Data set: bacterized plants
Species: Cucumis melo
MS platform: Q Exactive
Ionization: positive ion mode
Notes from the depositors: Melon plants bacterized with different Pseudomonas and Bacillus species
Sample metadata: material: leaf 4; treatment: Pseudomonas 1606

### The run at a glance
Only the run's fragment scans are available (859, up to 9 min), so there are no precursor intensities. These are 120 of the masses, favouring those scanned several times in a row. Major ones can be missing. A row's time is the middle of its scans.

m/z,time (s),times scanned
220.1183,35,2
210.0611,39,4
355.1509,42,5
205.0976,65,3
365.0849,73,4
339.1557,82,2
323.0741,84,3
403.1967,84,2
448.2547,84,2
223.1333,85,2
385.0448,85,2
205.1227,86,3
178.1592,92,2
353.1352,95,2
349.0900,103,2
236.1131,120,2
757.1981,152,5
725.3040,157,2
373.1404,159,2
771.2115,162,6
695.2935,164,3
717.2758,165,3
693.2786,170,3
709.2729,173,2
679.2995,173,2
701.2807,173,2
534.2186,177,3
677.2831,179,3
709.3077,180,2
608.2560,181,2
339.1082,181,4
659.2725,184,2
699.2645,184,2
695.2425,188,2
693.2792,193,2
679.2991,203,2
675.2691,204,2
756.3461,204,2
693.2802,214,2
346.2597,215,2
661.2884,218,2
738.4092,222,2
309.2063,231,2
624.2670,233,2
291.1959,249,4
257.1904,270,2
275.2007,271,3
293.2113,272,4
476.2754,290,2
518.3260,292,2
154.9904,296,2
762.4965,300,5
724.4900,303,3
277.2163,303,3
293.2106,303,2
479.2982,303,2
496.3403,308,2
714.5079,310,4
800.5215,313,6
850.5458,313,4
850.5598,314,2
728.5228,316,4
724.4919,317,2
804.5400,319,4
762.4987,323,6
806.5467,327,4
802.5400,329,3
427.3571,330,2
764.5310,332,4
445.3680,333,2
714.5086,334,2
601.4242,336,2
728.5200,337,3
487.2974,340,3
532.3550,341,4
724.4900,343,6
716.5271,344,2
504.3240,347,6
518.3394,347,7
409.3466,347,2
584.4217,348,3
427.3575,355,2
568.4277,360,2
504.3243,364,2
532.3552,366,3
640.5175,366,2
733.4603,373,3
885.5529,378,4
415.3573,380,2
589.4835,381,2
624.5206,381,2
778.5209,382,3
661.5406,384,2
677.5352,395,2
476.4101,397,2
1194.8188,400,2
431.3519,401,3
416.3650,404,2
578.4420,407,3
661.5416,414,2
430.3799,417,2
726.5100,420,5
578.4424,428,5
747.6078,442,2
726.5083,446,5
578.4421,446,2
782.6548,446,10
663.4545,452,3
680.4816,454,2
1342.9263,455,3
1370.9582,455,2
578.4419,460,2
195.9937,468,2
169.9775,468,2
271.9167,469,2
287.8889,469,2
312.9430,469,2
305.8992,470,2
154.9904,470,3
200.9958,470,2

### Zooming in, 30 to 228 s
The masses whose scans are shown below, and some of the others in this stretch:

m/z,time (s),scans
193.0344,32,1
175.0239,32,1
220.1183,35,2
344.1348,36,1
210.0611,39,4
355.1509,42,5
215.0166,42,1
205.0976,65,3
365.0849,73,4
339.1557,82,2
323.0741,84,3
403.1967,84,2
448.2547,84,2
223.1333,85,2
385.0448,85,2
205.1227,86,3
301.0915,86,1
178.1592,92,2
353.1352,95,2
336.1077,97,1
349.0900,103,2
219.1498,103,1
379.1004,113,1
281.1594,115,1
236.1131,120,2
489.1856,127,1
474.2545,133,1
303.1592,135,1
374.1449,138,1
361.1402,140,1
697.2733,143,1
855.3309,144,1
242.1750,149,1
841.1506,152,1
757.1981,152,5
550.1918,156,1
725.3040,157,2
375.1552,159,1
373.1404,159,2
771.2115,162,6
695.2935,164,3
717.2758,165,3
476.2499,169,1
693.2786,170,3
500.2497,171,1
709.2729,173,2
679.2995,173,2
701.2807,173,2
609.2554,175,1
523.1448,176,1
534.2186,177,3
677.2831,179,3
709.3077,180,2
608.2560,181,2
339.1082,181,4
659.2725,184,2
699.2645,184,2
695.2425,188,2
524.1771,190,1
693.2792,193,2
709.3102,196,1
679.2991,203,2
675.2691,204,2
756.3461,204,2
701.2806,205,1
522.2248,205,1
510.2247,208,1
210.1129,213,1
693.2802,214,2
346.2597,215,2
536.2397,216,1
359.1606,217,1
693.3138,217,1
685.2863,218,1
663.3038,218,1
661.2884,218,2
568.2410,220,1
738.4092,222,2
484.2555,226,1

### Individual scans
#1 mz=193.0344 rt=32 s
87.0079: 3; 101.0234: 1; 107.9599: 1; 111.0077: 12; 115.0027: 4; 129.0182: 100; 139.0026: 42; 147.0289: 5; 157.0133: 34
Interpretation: Neutral formula C6H8O7 ([M+H]+); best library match Citric acid, SMILES O=C(O)CC(O)(CC(=O)O)C(=O)O.
Peak formulas, by exact mass:
  111.0077 C5H3O3+
  115.0027 C4H3O4+ (C2H6O3 lost)
  129.0182 C5H5O4+ (CH2O2 + H2O lost)
  147.0289 C5H7O5+ (CH2O2 lost)
  157.0133 C6H5O5+ (2 H2O lost)

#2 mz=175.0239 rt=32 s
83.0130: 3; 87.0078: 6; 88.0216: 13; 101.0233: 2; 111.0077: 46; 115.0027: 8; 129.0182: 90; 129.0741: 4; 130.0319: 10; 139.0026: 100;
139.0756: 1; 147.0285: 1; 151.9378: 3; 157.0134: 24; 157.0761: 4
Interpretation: Elutes with scan 1, and the two masses fit one molecule, C6H8O7, as [M+H]+ there and [M+H-H2O]+ here. So this ion is probably C6H7O6+.
Peak formulas, by exact mass:
  87.0078 C3H3O3+ (C3H4O3 lost)
  111.0077 C5H3O3+ (CH2O2 + H2O lost)
  115.0027 C4H3O4+ (C2H4O2 lost)
  129.0182 C5H5O4+ (CH2O2 lost)
  157.0134 C6H5O5+ (H2O lost)

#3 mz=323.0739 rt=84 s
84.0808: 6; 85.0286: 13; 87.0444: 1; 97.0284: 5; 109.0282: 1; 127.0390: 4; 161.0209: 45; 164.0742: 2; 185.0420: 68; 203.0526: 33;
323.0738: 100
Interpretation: Likely formula C13H16O8 ([M+Na]+, ion C13H16NaO8+). (p = 0.98). Likely class: Organooxygen compounds.
Peak formulas, by exact mass:
  85.0286 C4H5O2+
  97.0284 C5H5O2+
  127.0390 C6H7O3+
  161.0209 C7H6NaO3+
  185.0420 C6H10NaO5+
  203.0526 C6H12NaO6+
  323.0738 precursor
Possible structures for C13H16O8 [M+Na]+ (probability):
  Benzoic acid + 1O, O-Hex, O=C(O)c1ccccc1OC1OC(CO)C(O)C(O)C1O 0.10
  glucosyl salicylate, O=C(OC1OC(CO)C(O)C(O)C1O)c1ccccc1O 0.07
  other 0.83

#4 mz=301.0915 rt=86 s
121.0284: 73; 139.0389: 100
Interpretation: Appears at about the same time as scan 3, and together they fit one molecule, C13H16O8, as [M+Na]+ there and [M+H]+ here. The ion is then C13H17O8+.
Peak formulas, by exact mass:
  121.0284 C7H5O2+
  139.0389 C7H7O3+

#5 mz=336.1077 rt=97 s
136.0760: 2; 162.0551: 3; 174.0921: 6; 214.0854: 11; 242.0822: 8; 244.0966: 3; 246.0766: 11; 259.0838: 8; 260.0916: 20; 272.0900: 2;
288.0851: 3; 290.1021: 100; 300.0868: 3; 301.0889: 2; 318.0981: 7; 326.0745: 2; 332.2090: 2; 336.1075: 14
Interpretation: Best ion formula, uncertain: C16H18NO7+. A better scan would help confirm this. (p = 0.78).
Peak formulas, by exact mass:
  174.0921 C11H12NO+
  214.0854 C13H12NO2+
  242.0822 C14H12NO3+ (C2H6O4 lost)
  246.0766 C13H12NO4+ (C3H6O3 lost)
  260.0916 C14H14NO4+ (C2H4O3 lost)
  290.1021 C15H16NO5+ (CH2O2 lost)
  318.0981 C16H16NO6+ (H2O lost)
  336.1075 precursor

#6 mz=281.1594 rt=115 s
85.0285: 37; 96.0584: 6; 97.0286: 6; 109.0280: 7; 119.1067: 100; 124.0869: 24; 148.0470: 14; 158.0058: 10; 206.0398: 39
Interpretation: Likely formula C12H24O7 ([M+H]+, ion C12H25O7+). (p = 0.97).
Peak formulas, by exact mass:
  85.0285 C4H5O2+
  97.0286 C5H5O2+
  109.0280 C6H5O2+
  119.1067 C6H15O2+

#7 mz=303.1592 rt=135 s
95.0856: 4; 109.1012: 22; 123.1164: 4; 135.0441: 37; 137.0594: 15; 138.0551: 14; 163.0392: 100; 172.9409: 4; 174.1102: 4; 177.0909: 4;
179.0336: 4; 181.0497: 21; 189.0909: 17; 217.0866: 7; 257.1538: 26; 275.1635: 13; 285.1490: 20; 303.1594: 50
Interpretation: Ion formula C18H23O4+; adduct and structure open. (p = 1.00).
Peak formulas, by exact mass:
  109.1012 C8H13+
  123.1164 C9H15+
  135.0441 C8H7O2+
  137.0594 C8H9O2+
  163.0392 C9H7O3+
  177.0909 C11H13O2+
  181.0497 C9H9O4+
  189.0909 C12H13O2+
  217.0866 C13H13O3+ (C5H10O lost)
  257.1538 C17H21O2+ (CH2O2 lost)
  275.1635 C17H23O3+ (CO lost)
  285.1490 C18H21O3+ (H2O lost)
  303.1594 precursor

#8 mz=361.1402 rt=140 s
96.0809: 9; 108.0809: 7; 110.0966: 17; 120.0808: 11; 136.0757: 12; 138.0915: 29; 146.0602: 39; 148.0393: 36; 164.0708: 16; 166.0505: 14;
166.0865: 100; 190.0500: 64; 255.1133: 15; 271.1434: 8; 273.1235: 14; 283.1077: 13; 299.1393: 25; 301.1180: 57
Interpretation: Likely formula C18H20N2O6 ([M+H]+, ion C18H21N2O6+). (p = 0.96).
Peak formulas, by exact mass:
  96.0809 C6H10N+
  108.0809 C7H10N+
  110.0966 C7H12N+
  120.0808 C8H10N+
  136.0757 C8H10NO+
  138.0915 C8H12NO+
  146.0602 C9H8NO+
  148.0393 C8H6NO2+
  164.0708 C9H10NO2+
  166.0505 C8H8NO3+
  166.0865 C9H12NO2+
  190.0500 C10H8NO3+
  255.1133 C15H15N2O2+
  271.1434 C16H19N2O2+ (C2H2O4 lost)
  273.1235 C15H17N2O3+ (C3H4O3 lost)
  283.1077 C16H15N2O3+ (C2H6O3 lost)
  299.1393 C17H19N2O3+ (CH2O3 lost)
  301.1180 C16H17N2O4+ (C2H4O2 lost)

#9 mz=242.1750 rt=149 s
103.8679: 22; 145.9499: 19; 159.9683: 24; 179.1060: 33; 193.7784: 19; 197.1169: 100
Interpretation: Ion formula C13H24NO3+; adduct and structure open. A better scan would help confirm this. (p = 0.96).
Peak formulas, by exact mass:
  179.1060 C11H15O2+
  197.1169 C11H17O3+ (C2H7N lost)

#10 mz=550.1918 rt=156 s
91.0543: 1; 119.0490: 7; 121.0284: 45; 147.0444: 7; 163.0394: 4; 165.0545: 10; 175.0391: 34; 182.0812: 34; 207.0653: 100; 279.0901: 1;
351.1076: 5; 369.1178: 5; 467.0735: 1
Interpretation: Best ion formula, uncertain: C26H32NO12+. (p = 0.81).
Peak formulas, by exact mass:
  119.0490 C8H7O+
  121.0284 C7H5O2+
  147.0444 C9H7O2+
  165.0545 C9H9O3+
  175.0391 C10H7O3+
  182.0812 C9H12NO3+
  207.0653 C11H11O4+
  351.1076 C17H19O8+
  369.1178 C17H21O9+

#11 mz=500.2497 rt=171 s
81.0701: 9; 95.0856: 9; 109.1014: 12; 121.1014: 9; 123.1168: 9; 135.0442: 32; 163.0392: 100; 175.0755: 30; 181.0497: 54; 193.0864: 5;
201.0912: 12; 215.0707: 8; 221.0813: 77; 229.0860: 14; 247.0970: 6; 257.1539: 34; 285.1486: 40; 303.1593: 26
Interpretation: Likely formula C24H34O10 ([M+NH4]+, ion C24H38NO10+). (p = 0.98).
Peak formulas, by exact mass:
  81.0701 C6H9+
  95.0856 C7H11+
  109.1014 C8H13+
  121.1014 C9H13+
  123.1168 C9H15+
  135.0442 C8H7O2+
  163.0392 C9H7O3+
  175.0755 C11H11O2+
  181.0497 C9H9O4+
  193.0864 C11H13O3+
  201.0912 C13H13O2+
  215.0707 C13H11O3+
  221.0813 C12H13O4+
  229.0860 C14H13O3+
  247.0970 C14H15O4+
  257.1539 C17H21O2+
  303.1593 C18H23O4+

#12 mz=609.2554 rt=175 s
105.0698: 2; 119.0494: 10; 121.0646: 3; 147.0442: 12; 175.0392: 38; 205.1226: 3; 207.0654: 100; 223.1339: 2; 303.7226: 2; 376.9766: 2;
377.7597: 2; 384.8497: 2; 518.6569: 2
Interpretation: Ion formula C30H41O13+; adduct and structure open. (p = 0.99).
Peak formulas, by exact mass:
  119.0494 C8H7O+
  147.0442 C9H7O2+
  175.0392 C10H7O3+
  207.0654 C11H11O4+

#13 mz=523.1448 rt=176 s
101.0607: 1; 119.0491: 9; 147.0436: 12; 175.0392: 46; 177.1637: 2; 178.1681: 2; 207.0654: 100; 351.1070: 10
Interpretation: Likely formula C24H26O13 ([M+H]+, ion C24H27O13+). (p = 0.91).
Peak formulas, by exact mass:
  119.0491 C8H7O+
  147.0436 C9H7O2+
  175.0392 C10H7O3+
  207.0654 C11H11O4+
  351.1070 C17H19O8+

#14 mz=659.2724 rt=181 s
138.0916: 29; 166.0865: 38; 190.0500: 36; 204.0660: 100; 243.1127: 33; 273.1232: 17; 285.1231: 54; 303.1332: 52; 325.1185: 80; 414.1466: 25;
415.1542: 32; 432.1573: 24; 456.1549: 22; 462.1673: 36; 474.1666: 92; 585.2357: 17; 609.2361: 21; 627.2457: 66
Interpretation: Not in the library, but it fragments like Ep-PxB-6 (C=CC1=C(C)C(=Cc2[nH]c(C3c4[nH]c(Cc5[nH]c(C=O)c(C)c5CCO)c(C)c4C(=O)C3C(=O)OC)c(CCC(=O)O)c2C)NC1=O) offset by +15.9949 = +O. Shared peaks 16, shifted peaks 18. Ion C35H39N4O9+, neutral C35H38N4O9. Most simply an extra oxygen (hydroxylated or oxidized form), position undetermined. The formula is firmer than the structure.
Peak formulas, by exact mass:
  138.0916 C8H12NO+
  166.0865 C9H12NO2+
  190.0500 C10H8NO3+
  204.0660 C11H10NO3+
  243.1127 C14H15N2O2+
  273.1232 C15H17N2O3+
  285.1231 C16H17N2O3+
  303.1332 C16H19N2O4+
  325.1185 C18H17N2O4+
  415.1542 C26H23O5+
  456.1549 C26H22N3O5+
  462.1673 C25H24N3O6+
  474.1666 C26H24N3O6+
  585.2357 C32H33N4O7+ (C3H6O2 lost)
  609.2361 C34H33N4O7+
  627.2457 C34H35N4O8+ (CH4O lost)

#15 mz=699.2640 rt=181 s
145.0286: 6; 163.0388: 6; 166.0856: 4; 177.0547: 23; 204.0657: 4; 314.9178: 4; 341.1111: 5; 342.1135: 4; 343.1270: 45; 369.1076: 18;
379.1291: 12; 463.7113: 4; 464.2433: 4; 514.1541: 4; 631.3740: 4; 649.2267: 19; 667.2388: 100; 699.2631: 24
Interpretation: Likely formula C35H40N4O10 ([M+Na]+, ion C35H40N4NaO10+). (p = 0.96).
Peak formulas, by exact mass:
  145.0286 C9H5O2+
  163.0388 C9H7O3+
  166.0856 C9H12NO2+
  177.0547 C10H9O3+
  204.0657 C11H10NO3+
  341.1111 C16H18N2NaO5+
  343.1270 C16H20N2NaO5+
  369.1076 C19H17N2O6+
  379.1291 C21H19N2O5+
  667.2388 C34H36N4NaO9+ (CH4O lost)
  699.2631 precursor
Possible structures for C35H40N4O10 [M+Na]+ (probability):
  Ep-PxB-3, COC(=O)C1C(=O)c2c([nH]c(Cc3[nH]c(C=O)c(C)c3CCO)c2C)C1c1[nH]c(C=C2NC(=O)C(C(O)CO)=C2C)c(C)c1CCC(=O)O (in silico) 0.21
  other 0.79

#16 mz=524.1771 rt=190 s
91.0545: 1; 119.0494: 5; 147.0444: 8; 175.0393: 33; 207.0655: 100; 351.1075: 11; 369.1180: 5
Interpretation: Likely formula C24H26O12 ([M+NH4]+, ion C24H30NO12+). (p = 0.96).
Peak formulas, by exact mass:
  119.0494 C8H7O+
  147.0444 C9H7O2+
  175.0393 C10H7O3+
  207.0655 C11H11O4+
  351.1075 C17H19O8+
  369.1180 C17H21O9+
Possible structures for C24H26O12 [M+NH4]+ (probability):
  COc1cc(C=CC(=O)OCC2OC(Oc3ccccc3C(=O)O)C(O)C(O)C2O)cc(OC)c1O (in silico) 0.18
  other 0.82

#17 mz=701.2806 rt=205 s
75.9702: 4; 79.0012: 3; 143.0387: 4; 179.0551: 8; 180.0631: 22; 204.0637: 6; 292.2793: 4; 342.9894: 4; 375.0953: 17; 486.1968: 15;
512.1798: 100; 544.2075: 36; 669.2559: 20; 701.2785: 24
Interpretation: Tentatively Hv-NCC-1, COC(=O)C1C(=O)c2c([nH]c(Cc3[nH]c(C=O)c(C)c3CCO)c2C)C1c1[nH]c(CC2NC(=O)C(C(O)CO)=C2C)c(C)c1CCC(=O)O (C35H42N4O10, [M+Na]+). (p = 0.51).
Peak formulas, by exact mass:
  180.0631 C7H11NNaO3+
  204.0637 C9H11NNaO3+
  669.2559 C34H38N4NaO9+ (CH4O lost)
  701.2785 precursor
Possible structures for C35H42N4O10 [M+Na]+ (probability):
  Hv-NCC-1, COC(=O)C1C(=O)c2c([nH]c(Cc3[nH]c(C=O)c(C)c3CCO)c2C)C1c1[nH]c(CC2NC(=O)C(C(O)CO)=C2C)c(C)c1CCC(=O)O 0.51
  other 0.49

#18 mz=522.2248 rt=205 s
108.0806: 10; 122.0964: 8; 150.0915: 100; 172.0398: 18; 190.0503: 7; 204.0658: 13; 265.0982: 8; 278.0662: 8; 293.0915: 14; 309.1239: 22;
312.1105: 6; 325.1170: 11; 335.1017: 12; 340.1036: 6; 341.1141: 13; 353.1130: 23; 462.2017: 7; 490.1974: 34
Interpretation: Likely formula C28H31N3O7 ([M+H]+, ion C28H32N3O7+). (p = 0.97).
Peak formulas, by exact mass:
  108.0806 C7H10N+
  122.0964 C8H12N+
  150.0915 C9H12NO+
  172.0398 C10H6NO2+
  190.0503 C10H8NO3+
  204.0658 C11H10NO3+
  265.0982 C16H13N2O2+
  278.0662 C13H12NO6+
  293.0915 C17H13N2O3+
  309.1239 C18H17N2O3+
  325.1170 C15H19NO7+•
  335.1017 C19H15N2O4+
  341.1141 C18H17N2O5+
  353.1130 C19H17N2O5+
  462.2017 C26H28N3O5+ (C2H4O2 lost)
  490.1974 C27H28N3O6+ (CH4O lost)

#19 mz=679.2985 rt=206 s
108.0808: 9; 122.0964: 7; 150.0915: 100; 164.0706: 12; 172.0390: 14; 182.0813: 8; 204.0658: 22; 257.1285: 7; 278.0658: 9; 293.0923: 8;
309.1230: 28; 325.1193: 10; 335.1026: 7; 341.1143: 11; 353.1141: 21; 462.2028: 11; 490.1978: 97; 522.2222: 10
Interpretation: Elutes with scan 17, and together they fit one molecule, C35H42N4O10, as [M+Na]+ there and [M+H]+ here. So this ion is probably C35H43N4O10+.
Peak formulas, by exact mass:
  108.0808 C7H10N+
  122.0964 C8H12N+
  150.0915 C9H12NO+
  164.0706 C9H10NO2+
  172.0390 C10H6NO2+
  182.0813 C9H12NO3+
  204.0658 C11H10NO3+
  257.1285 C15H17N2O2+
  278.0658 C13H12NO6+
  293.0923 C17H13N2O3+
  309.1230 C18H17N2O3+
  325.1193 C18H17N2O4+
  335.1026 C19H15N2O4+
  341.1143 C18H17N2O5+
  353.1141 C19H17N2O5+
  462.2028 C26H28N3O5+
  490.1978 C27H28N3O6+
  522.2222 C28H32N3O7+
Possible structures for C35H42N4O10 [M+H]+ (probability):
  Hv-NCC-1, COC(=O)C1C(=O)c2c([nH]c(Cc3[nH]c(C=O)c(C)c3CCO)c2C)C1c1[nH]c(CC2NC(=O)C(C(O)CO)=C2C)c(C)c1CCC(=O)O 0.20
  other 0.80

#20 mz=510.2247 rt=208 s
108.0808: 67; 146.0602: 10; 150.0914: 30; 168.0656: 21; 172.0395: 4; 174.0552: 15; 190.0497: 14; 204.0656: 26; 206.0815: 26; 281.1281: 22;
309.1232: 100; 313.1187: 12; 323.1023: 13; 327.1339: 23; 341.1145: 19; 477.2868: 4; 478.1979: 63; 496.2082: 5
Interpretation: Best ion formula, uncertain: C27H32N3O7+. (p = 0.85).
Peak formulas, by exact mass:
  108.0808 C7H10N+
  146.0602 C9H8NO+
  150.0914 C9H12NO+
  168.0656 C8H10NO3+
  172.0395 C10H6NO2+
  174.0552 C10H8NO2+
  190.0497 C10H8NO3+
  204.0656 C11H10NO3+
  206.0815 C11H12NO3+
  281.1281 C17H17N2O2+
  309.1232 C18H17N2O3+
  313.1187 C17H17N2O4+
  323.1023 C18H15N2O4+
  327.1339 C18H19N2O4+
  341.1145 C18H17N2O5+
  478.1979 C26H28N3O6+ (CH4O lost)
  496.2082 C26H30N3O7+ (CH2 lost)

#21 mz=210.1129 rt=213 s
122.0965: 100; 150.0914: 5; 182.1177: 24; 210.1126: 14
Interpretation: Likely formula C11H15NO3 ([M+H]+, ion C11H16NO3+). (p = 1.00).
Peak formulas, by exact mass:
  122.0965 C8H12N+ (C3H4O3 lost)
  150.0914 C9H12NO+ (C2H4O2 lost)
  182.1177 C10H16NO2+ (CO lost)
  210.1126 precursor
Possible structures for C11H15NO3 [M+H]+ (probability):
  methyl 2-(3-formyl-2,5-dimethylpyrrol-1-yl)propanoate, COC(=O)C(C)n1c(C)cc(C=O)c1C 0.11
  2-(5-formyl-2,4-dimethyl-1H-pyrrol-3-yl)ethyl acetate, CC(=O)OCCc1c(C)[nH]c(C=O)c1C 0.03
  other 0.86

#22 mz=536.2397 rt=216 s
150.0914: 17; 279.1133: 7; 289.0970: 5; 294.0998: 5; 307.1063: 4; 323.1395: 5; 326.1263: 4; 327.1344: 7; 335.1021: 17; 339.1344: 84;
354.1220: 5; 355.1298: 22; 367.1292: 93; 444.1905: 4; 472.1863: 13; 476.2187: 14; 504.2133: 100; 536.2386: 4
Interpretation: Likely formula C29H33N3O7 ([M+H]+, ion C29H34N3O7+). (p = 0.96).
Peak formulas, by exact mass:
  150.0914 C9H12NO+
  279.1133 C17H15N2O2+
  289.0970 C18H13N2O2+
  323.1395 C19H19N2O3+
  327.1344 C18H19N2O4+
  335.1021 C19H15N2O4+
  339.1344 C19H19N2O4+
  355.1298 C19H19N2O5+
  367.1292 C20H19N2O5+
  444.1905 C26H26N3O4+ (C3H8O3 lost)
  472.1863 C27H26N3O5+
  476.2187 C27H30N3O5+ (C2H4O2 lost)
  504.2133 C28H30N3O6+ (CH4O lost)
  536.2386 precursor

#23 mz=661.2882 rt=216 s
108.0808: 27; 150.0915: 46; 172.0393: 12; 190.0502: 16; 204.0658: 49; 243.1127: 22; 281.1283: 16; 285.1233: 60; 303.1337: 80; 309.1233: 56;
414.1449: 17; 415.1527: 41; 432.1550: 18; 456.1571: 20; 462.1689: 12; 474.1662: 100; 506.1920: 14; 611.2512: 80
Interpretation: Likely formula C35H40N4O9 ([M+H]+, ion C35H41N4O9+). (p = 0.99).
Peak formulas, by exact mass:
  108.0808 C7H10N+
  150.0915 C9H12NO+
  172.0393 C10H6NO2+
  190.0502 C10H8NO3+
  204.0658 C11H10NO3+
  243.1127 C14H15N2O2+
  281.1283 C17H17N2O2+
  285.1233 C16H17N2O3+
  303.1337 C16H19N2O4+
  309.1233 C18H17N2O3+
  414.1449 C24H20N3O4+
  432.1550 C24H22N3O5+
  462.1689 C27H26O7+•
  474.1662 C26H24N3O6+
  506.1920 C27H28N3O7+
  611.2512 C34H35N4O7+
Possible structures for C35H40N4O9 [M+H]+ (probability):
  CCc1c(Cc2[nH]c3c(c2C)C(=O)C(C(=O)OC)C3c2[nH]c(C=C3NC(=O)C(C(O)CO)=C3C)c(C)c2CCC(=O)O)[nH]c(C=O)c1C (in silico) 0.20
  other 0.80

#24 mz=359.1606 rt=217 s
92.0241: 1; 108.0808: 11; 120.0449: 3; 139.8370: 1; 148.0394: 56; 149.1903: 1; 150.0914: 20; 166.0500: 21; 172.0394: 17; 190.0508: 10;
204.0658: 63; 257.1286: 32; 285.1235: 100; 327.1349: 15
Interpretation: Likely formula C19H22N2O5 ([M+H]+, ion C19H23N2O5+). (p = 0.93).
Peak formulas, by exact mass:
  108.0808 C7H10N+
  148.0394 C8H6NO2+
  150.0914 C9H12NO+
  166.0500 C8H8NO3+
  172.0394 C10H6NO2+
  190.0508 C10H8NO3+
  204.0658 C11H10NO3+
  257.1286 C15H17N2O2+
  285.1235 C16H17N2O3+ (C3H6O2 lost)
  327.1349 C18H19N2O4+ (CH4O lost)

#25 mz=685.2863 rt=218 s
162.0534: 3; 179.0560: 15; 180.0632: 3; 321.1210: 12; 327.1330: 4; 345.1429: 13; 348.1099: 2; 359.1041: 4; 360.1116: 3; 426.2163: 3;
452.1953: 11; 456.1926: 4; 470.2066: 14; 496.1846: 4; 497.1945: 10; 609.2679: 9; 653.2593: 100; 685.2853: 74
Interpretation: Likely formula C35H42N4O9 ([M+Na]+, ion C35H42N4NaO9+). (p = 0.99).
Peak formulas, by exact mass:
  321.1210 C17H18N2NaO3+
  345.1429 C16H22N2NaO5+
  496.1846 C27H27N3NaO5+
  609.2679 C33H38N4NaO6+ (C2H4O3 lost)
  653.2593 C34H38N4NaO8+ (CH4O lost)
  685.2853 precursor
Possible structures for C35H42N4O9 [M+Na]+ (probability):
  CCc1c(Cc2[nH]c3c(c2C)C(=O)C(C(=O)OC)C3c2[nH]c(CC3NC(=O)C(C(O)CO)=C3C)c(C)c2CCC(=O)O)[nH]c(C=O)c1C (in silico) 0.09
  COC(=O)C1C(=O)c2c([nH]c(Cc3[nH]c(C=O)c(C)c3CCO)c2C)C1c1[nH]c(CC2NC(=O)C(CCO)=C2C)c(C)c1CCC(=O)O (in silico) 0.07
  other 0.84

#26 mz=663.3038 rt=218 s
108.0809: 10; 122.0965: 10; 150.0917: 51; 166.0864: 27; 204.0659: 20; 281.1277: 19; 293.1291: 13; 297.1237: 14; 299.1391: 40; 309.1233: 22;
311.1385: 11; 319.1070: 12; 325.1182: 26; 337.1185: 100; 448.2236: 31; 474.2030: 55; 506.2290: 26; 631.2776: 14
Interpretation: Comes out with scan 25, and the two masses fit one molecule, C35H42N4O9, as [M+Na]+ there and [M+H]+ here. The ion is then C35H43N4O9+.
Peak formulas, by exact mass:
  108.0809 C7H10N+
  122.0965 C8H12N+
  150.0917 C9H12NO+
  166.0864 C9H12NO2+
  204.0659 C11H10NO3+
  281.1277 C17H17N2O2+
  293.1291 C18H17N2O2+
  297.1237 C17H17N2O3+
  299.1391 C17H19N2O3+
  309.1233 C18H17N2O3+
  311.1385 C18H19N2O3+
  319.1070 C19H15N2O3+
  325.1182 C18H17N2O4+
  337.1185 C19H17N2O4+
  448.2236 C26H30N3O4+
  474.2030 C27H28N3O5+
  506.2290 C28H32N3O6+
  631.2776 C34H39N4O8+ (CH4O lost)
Possible structures for C35H42N4O9 [M+H]+ (probability):
  CCc1c(Cc2[nH]c3c(c2C)C(=O)C(C(=O)OC)C3c2[nH]c(CC3NC(=O)C(C(O)CO)=C3C)c(C)c2CCC(=O)O)[nH]c(C=O)c1C (in silico) 0.06
  COC(=O)C1C(=O)c2c([nH]c(Cc3[nH]c(C=O)c(C)c3CCO)c2C)C1c1[nH]c(CC2NC(=O)C(CCO)=C2C)c(C)c1CCC(=O)O (in silico) 0.05
  CC(=O)CCc1c(C2c3[nH]c(Cc4[nH]c(C=O)c(C)c4CCO)c(C)c3C(=O)C2C(=O)O)[nH]c(CC2NC(=O)C(C(O)CO)=C2C)c1C 0.03
  other 0.86

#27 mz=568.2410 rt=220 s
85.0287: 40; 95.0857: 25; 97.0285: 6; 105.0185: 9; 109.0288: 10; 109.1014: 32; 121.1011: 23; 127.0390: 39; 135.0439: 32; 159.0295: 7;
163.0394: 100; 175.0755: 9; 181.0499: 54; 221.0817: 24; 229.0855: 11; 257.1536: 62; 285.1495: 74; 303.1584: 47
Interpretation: Likely formula C27H34O12 ([M+NH4]+, ion C27H38NO12+). (p = 0.97).
Peak formulas, by exact mass:
  85.0287 C4H5O2+
  95.0857 C7H11+
  97.0285 C5H5O2+
  105.0185 C3H5O4+
  109.0288 C6H5O2+
  109.1014 C8H13+
  121.1011 C9H13+
  127.0390 C6H7O3+
  135.0439 C8H7O2+
  159.0295 C6H7O5+
  163.0394 C9H7O3+
  175.0755 C11H11O2+
  181.0499 C9H9O4+
  221.0817 C12H13O4+
  229.0855 C14H13O3+
  257.1536 C17H21O2+
  285.1495 C18H21O3+
  303.1584 C18H23O4+

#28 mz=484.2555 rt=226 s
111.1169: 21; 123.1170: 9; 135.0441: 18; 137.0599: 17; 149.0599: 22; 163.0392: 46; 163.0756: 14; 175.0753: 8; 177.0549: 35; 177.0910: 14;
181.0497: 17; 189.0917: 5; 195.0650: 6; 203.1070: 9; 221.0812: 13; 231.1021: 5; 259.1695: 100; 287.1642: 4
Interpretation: Likely formula C24H34O9 ([M+NH4]+, ion C24H38NO9+). (p = 0.98).
Peak formulas, by exact mass:
  111.1169 C8H15+
  123.1170 C9H15+
  135.0441 C8H7O2+
  137.0599 C8H9O2+
  149.0599 C9H9O2+
  163.0392 C9H7O3+
  163.0756 C10H11O2+
  175.0753 C11H11O2+
  177.0549 C10H9O3+
  177.0910 C11H13O2+
  181.0497 C9H9O4+
  189.0917 C12H13O2+
  195.0650 C10H11O4+
  203.1070 C13H15O2+
  221.0812 C12H13O4+
  231.1021 C14H15O3+
  259.1695 C17H23O2+
  287.1642 C18H23O3+

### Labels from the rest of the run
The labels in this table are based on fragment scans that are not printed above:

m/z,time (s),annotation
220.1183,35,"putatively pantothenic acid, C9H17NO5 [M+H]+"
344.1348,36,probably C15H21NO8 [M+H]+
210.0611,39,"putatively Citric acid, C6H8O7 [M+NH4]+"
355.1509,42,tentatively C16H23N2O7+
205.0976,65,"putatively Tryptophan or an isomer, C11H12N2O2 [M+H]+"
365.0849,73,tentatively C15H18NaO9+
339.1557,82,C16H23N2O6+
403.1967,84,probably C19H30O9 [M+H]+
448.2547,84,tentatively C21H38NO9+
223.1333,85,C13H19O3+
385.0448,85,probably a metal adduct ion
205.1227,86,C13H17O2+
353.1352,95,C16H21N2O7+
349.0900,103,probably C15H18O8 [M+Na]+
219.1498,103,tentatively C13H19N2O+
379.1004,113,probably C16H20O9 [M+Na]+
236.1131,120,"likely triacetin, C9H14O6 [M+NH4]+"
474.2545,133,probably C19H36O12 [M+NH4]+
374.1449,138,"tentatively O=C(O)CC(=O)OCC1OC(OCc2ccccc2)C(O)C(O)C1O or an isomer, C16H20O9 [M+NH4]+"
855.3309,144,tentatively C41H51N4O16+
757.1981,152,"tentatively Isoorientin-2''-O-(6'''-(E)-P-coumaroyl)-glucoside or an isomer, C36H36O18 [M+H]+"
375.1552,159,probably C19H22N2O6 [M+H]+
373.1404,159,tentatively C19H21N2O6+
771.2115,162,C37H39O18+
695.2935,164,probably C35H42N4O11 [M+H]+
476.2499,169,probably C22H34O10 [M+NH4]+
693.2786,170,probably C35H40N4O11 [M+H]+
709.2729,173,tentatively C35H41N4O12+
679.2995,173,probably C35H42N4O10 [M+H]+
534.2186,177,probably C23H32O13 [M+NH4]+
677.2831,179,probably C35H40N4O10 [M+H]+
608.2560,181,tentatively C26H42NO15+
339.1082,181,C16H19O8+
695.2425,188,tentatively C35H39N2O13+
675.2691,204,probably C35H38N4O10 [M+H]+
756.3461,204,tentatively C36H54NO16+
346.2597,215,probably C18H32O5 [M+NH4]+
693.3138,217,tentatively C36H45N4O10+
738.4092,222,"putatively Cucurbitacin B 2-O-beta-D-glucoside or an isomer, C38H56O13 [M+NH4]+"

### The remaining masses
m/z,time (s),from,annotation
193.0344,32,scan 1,"putatively Citric acid, C6H8O7 [M+H]+"
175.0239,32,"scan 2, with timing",probably [M+H-H2O]+ of the molecule that gives 193.0344 (putatively Citric acid)
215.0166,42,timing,probably [M+Na]+ of the molecule that gives 210.0611 (putatively Citric acid)
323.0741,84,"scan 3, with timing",probably [M+Na]+ of the molecule that gives 301.0915 (C13H16O8)
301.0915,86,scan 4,probably C13H16O8 [M+H]+
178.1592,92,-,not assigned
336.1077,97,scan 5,tentatively C16H18NO7+
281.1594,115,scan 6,probably C12H24O7 [M+H]+
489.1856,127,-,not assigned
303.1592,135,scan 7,C18H23O4+
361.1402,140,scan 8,probably C18H20N2O6 [M+H]+
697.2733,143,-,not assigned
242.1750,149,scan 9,probably C13H24NO3+
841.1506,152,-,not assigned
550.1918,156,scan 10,tentatively C26H32NO12+
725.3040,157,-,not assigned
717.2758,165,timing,probably [M+Na]+ of the molecule that gives 695.2935 (C35H42N4O11)
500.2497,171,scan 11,probably C24H34O10 [M+NH4]+
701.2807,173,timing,probably [M+Na]+ of the molecule that gives 679.2995 (C35H42N4O10)
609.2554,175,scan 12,C30H41O13+
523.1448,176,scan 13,probably C24H26O13 [M+H]+
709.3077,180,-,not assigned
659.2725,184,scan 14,C35H39N4O9+
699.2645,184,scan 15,probably C35H40N4O10 [M+Na]+
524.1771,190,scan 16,probably C24H26O12 [M+NH4]+
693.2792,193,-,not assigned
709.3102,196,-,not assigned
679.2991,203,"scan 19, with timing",probably [M+H]+ of the molecule that gives 701.2806 (tentatively Hv-NCC-1)
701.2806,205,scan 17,"tentatively Hv-NCC-1, C35H42N4O10 [M+Na]+"
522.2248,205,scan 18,probably C28H31N3O7 [M+H]+
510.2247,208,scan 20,tentatively C27H32N3O7+
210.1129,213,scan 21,probably C11H15NO3 [M+H]+
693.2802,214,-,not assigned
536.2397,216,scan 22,probably C29H33N3O7 [M+H]+
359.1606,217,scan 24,probably C19H22N2O5 [M+H]+
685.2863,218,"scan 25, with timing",probably [M+Na]+ of the molecule that gives 663.3038 (C35H42N4O9)
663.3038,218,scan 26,probably C35H42N4O9 [M+H]+
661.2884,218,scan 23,probably C35H40N4O9 [M+H]+
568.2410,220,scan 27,probably C27H34O12 [M+NH4]+
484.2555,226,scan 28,probably C24H34O9 [M+NH4]+

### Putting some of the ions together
- At 32 s, 2 masses probably come from one molecule, putatively Citric acid (C6H8O7): 193.0344 [M+H]+ and 175.0239 [M+H-H2O]+.
- At 39 s, 2 masses probably come from one molecule, putatively Citric acid (C6H8O7): 210.0611 [M+NH4]+ and 215.0166 [M+Na]+.
- At 86 s, 2 masses probably come from one molecule, C13H16O8: 301.0915 [M+H]+ and 323.0741 [M+Na]+.
- At 164 s, 2 masses probably come from one molecule, C35H42N4O11: 695.2935 [M+H]+ and 717.2758 [M+Na]+.
- At 173 s, 2 masses probably come from one molecule, C35H42N4O10: 679.2995 [M+H]+ and 701.2807 [M+Na]+.
- At 205 s, 2 masses probably come from one molecule, tentatively Hv-NCC-1 (C35H42N4O10): 701.2806 [M+Na]+ and 679.2991 [M+H]+.
- At 218 s, 2 masses probably come from one molecule, C35H42N4O9: 663.3038 [M+H]+ and 685.2863 [M+Na]+.